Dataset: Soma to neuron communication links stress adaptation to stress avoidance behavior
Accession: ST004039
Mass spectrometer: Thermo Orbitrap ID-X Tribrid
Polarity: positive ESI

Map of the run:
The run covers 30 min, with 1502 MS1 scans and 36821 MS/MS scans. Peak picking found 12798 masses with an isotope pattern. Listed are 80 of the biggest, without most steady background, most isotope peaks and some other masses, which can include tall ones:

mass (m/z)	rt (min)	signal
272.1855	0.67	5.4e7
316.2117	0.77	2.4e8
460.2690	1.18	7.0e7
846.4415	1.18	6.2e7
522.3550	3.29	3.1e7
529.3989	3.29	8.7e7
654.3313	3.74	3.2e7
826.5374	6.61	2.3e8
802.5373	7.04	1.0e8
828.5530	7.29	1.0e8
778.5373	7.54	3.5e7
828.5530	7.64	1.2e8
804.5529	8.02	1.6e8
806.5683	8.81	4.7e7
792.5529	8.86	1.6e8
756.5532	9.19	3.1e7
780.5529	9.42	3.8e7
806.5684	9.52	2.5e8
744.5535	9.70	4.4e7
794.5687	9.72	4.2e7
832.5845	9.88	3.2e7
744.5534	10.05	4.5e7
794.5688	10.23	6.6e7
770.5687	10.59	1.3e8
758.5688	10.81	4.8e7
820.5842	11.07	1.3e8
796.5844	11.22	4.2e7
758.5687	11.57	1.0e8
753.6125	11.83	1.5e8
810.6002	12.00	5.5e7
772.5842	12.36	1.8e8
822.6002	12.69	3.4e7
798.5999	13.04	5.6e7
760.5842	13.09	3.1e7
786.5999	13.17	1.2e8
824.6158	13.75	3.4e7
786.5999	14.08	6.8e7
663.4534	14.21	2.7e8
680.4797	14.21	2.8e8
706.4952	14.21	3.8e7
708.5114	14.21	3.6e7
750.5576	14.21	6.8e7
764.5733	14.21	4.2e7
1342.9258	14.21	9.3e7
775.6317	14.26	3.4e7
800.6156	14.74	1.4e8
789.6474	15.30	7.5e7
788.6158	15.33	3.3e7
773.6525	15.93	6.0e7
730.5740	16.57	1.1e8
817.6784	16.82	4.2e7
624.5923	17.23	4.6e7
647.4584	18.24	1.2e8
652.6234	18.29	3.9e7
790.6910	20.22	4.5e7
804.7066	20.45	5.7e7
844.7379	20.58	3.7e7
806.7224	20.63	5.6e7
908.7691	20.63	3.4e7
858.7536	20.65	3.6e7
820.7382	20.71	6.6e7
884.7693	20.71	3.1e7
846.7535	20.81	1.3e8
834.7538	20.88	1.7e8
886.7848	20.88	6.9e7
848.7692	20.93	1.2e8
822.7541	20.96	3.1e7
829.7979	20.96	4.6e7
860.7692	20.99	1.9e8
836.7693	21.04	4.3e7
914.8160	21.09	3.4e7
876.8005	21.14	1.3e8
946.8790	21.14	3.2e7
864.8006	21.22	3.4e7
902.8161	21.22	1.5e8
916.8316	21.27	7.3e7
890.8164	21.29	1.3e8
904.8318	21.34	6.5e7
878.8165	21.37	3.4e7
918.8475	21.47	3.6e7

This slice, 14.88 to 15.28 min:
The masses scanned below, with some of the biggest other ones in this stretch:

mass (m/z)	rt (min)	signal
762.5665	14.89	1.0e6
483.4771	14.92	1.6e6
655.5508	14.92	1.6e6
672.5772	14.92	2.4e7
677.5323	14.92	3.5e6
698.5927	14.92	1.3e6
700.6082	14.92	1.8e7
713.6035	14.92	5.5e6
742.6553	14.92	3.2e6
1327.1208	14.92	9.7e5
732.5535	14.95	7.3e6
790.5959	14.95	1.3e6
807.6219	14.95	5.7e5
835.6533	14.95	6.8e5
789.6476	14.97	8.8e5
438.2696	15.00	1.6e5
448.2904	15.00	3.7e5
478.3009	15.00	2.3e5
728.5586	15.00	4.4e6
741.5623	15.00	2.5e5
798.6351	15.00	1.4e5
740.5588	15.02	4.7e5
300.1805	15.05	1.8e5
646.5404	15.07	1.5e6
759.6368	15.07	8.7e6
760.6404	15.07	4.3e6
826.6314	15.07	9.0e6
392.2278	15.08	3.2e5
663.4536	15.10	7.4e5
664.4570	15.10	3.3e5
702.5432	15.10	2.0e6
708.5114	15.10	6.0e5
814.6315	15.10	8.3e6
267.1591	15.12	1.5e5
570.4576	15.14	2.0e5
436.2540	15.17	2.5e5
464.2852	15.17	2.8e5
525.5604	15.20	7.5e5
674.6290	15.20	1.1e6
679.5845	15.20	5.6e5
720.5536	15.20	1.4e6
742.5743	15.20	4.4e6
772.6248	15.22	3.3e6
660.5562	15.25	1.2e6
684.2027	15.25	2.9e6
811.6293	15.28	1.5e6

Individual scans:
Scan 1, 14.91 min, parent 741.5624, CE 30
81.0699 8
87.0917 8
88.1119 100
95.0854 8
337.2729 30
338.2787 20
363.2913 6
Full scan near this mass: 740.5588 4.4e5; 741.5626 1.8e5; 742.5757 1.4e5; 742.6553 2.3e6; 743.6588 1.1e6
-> Ion formula C42H79NO7P+; adduct and structure open. Class: Glycerophospholipids. What was isolated is the M+1 isotope of that ion.

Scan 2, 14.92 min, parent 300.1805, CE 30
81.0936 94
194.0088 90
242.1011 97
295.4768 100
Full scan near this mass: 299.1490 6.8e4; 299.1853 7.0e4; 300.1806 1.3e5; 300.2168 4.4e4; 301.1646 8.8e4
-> Tentative composition C15H26NO5+. This ion alone may not settle the call. Some main peaks are unassigned, so the spectrum may be mixed.

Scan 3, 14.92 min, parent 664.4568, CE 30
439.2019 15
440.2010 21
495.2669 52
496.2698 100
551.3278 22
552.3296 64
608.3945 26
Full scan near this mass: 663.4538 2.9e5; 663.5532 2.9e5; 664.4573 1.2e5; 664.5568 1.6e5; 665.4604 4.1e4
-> Ion formula C42H64O4P+; adduct and structure open. What was isolated is the M+1 isotope of that ion. The spectrum may be mixed.

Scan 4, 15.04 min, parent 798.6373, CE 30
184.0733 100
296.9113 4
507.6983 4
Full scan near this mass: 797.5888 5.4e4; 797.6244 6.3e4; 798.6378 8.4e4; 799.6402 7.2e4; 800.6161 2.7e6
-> Probably PC O-38:3, C46H88NO7P, as [M+H]+.
Assigned peaks: 184.0733 C5H15NO4P+

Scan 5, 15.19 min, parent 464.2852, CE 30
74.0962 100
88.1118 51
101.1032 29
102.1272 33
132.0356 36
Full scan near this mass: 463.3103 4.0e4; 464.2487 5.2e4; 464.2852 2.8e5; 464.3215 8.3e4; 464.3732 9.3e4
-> Tentative composition C22H42NO9+. This ion alone may not settle the call.
Assigned peaks: 74.0962 C4H12N+; 88.1118 C5H14N+; 102.1272 C6H16N+

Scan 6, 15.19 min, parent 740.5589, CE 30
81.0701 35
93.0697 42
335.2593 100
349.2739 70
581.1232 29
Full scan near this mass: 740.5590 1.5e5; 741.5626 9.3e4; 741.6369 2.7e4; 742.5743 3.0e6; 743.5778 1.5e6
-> Tentative composition C42H79NO7P+.
Assigned peaks: 81.0701 C6H9+; 93.0697 C7H9+; 335.2593 C24H33N+•; 349.2739 C22H37O3+

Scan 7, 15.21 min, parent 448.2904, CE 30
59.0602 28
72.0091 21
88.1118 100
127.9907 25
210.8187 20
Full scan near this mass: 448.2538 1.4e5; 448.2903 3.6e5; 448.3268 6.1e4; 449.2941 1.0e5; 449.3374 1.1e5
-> By mass alone: 88.1118 C5H14N+, 59.0602 C2H7N2+.

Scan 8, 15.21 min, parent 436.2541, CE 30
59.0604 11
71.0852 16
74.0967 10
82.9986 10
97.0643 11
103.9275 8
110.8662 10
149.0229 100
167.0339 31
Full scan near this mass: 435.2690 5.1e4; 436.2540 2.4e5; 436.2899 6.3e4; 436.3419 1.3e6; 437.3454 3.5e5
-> By mass alone: 97.0643 C6H9O+, 74.0967 C4H12N+, 71.0852 C5H11+, 59.0604 C2H7N2+. The spectrum may be mixed.

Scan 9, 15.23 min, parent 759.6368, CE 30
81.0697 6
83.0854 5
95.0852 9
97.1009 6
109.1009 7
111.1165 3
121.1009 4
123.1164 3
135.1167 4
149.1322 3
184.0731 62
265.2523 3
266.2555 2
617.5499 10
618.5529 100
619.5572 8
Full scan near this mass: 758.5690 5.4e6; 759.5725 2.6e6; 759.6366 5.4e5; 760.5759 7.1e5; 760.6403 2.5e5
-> Tentative composition C43H88N2O6P+. The spectrum may be mixed.

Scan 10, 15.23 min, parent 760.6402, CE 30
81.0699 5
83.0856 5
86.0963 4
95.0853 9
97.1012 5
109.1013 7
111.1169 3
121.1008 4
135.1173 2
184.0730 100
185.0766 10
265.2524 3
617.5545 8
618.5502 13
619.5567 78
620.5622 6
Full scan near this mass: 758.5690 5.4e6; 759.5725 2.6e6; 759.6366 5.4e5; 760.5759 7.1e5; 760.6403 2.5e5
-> Lipid SM 38:1;O2 (C43H87N2O6P, [M+H]+); chains and positions are not fixed. What was isolated is the M+1 isotope of that ion. The spectrum may be mixed.

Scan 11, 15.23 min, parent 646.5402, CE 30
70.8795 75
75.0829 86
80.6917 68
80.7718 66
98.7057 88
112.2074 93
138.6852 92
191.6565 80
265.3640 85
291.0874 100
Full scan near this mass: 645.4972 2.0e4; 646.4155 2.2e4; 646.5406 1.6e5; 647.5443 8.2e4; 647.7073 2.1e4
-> Tentative composition C40H72NO5+. This scan alone may not settle the call. Some main peaks are unassigned, so the spectrum may be mixed.

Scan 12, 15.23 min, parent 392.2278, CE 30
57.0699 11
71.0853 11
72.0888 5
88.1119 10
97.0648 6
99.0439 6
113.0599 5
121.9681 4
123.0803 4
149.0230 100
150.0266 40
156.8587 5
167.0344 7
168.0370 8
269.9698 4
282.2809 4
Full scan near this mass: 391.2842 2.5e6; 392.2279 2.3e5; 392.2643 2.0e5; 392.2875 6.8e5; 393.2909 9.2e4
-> Tentative composition C18H34NO8+. This spectrum alone may not be enough to confirm it. The spectrum may be mixed.
Assigned peaks: 57.0699 C4H9+; 71.0853 C5H11+; 97.0648 C6H9O+; 99.0439 C5H7O2+; 113.0599 C6H9O2+; 123.0803 C8H11O+; 149.0230 C8H5O3+; 167.0344 C8H7O4+

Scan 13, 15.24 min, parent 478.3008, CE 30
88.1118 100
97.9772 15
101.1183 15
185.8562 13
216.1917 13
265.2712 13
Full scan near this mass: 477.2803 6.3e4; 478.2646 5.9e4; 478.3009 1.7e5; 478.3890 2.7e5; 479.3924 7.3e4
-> Candidate ion formulas, none certain: C23H44NO9+, score 0.11. By mass alone: 88.1118 C5H14N+. The spectrum may be mixed.

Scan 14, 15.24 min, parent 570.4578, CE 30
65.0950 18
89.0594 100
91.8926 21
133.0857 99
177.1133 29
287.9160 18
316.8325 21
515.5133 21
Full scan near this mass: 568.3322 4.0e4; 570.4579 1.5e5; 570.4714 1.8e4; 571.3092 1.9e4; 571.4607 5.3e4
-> Tentative composition C29H64NO9+. This scan alone may not settle the call.
Assigned peaks: 89.0594 C4H9O2+; 133.0857 C6H13O3+

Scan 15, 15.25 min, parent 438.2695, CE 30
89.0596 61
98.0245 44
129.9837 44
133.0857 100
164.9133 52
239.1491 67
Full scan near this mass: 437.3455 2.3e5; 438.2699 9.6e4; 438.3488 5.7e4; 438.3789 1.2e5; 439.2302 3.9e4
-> Tentative composition C20H40NO9+. This ion alone may not settle the call. The spectrum may be mixed.
Assigned peaks: 89.0596 C4H9O2+; 133.0857 C6H13O3+; 239.1491 C10H23O6+

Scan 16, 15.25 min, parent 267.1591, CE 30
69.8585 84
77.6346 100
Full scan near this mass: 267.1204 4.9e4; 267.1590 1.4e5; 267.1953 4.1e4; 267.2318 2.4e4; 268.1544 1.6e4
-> Tentative composition C15H23O4+. This scan alone may not settle the call. Some main peaks are unassigned, so the spectrum may be mixed.

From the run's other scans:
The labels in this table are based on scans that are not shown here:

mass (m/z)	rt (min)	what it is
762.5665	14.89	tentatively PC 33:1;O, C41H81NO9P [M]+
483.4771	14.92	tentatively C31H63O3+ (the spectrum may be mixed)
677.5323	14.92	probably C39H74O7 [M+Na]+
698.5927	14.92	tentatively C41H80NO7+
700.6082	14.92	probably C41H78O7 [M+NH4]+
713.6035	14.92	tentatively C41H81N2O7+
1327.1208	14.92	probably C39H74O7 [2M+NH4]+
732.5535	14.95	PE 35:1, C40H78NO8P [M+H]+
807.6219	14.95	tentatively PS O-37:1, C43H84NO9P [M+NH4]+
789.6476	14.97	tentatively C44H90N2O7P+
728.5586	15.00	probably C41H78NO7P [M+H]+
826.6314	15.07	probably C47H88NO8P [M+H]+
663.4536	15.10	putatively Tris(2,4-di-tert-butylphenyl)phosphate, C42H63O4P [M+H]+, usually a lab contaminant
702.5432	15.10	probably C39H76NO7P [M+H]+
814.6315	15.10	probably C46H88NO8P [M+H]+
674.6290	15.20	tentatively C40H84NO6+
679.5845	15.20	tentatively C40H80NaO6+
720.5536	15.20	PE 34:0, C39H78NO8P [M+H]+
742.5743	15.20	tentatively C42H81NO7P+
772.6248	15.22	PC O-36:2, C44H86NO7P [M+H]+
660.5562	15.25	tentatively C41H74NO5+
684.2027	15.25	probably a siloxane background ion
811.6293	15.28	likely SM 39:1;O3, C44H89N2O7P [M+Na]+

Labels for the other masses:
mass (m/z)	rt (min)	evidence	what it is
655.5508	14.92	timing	probably [M+H]+ of the molecule that gives 677.5323 (C39H74O7)
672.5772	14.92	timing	probably [M+NH4]+ of the molecule that gives 677.5323 (C39H74O7)
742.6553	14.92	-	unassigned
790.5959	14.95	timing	probably [M+H]+ of the molecule that gives 807.6219 (tentatively PS O-37:1)
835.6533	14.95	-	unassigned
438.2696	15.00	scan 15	tentatively C20H40NO9+ (the spectrum may be mixed)
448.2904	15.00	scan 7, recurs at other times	unassigned (perhaps background, or a peak's tail)
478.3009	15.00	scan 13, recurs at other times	unassigned (perhaps background, or a peak's tail)
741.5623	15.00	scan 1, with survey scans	probably an isotope peak of 740.5588
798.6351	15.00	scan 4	likely PC O-38:3, C46H88NO7P [M+H]+
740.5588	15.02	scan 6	tentatively C42H79NO7P+
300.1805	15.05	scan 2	tentatively C15H26NO5+ (the spectrum may be mixed)
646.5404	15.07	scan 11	tentatively C40H72NO5+ (the spectrum may be mixed)
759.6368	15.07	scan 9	tentatively C43H88N2O6P+ (the spectrum may be mixed)
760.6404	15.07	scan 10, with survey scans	probably an isotope peak of 759.6368
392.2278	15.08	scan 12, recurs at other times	tentatively C18H34NO8+ (the spectrum may be mixed) (perhaps background, or a peak's tail)
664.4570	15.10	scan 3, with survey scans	probably an isotope peak of 663.4536
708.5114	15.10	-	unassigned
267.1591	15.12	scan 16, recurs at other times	tentatively C15H23O4+ (the spectrum may be mixed) (perhaps background, or a peak's tail)
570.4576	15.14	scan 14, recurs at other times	tentatively C29H64NO9+ (perhaps background, or a peak's tail)
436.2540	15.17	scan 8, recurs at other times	unassigned (perhaps background, or a peak's tail)
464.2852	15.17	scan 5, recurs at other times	tentatively C22H42NO9+ (perhaps background, or a peak's tail)
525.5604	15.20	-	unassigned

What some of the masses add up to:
- At 14.92 min, 3 masses probably come from one molecule, C39H74O7: 677.5323 [M+Na]+, 655.5508 [M+H]+ and 672.5772 [M+NH4]+.
- At 14.95 min, 2 masses probably come from one molecule, tentatively PS O-37:1 (C43H84NO9P): 807.6219 [M+NH4]+ and 790.5959 [M+H]+.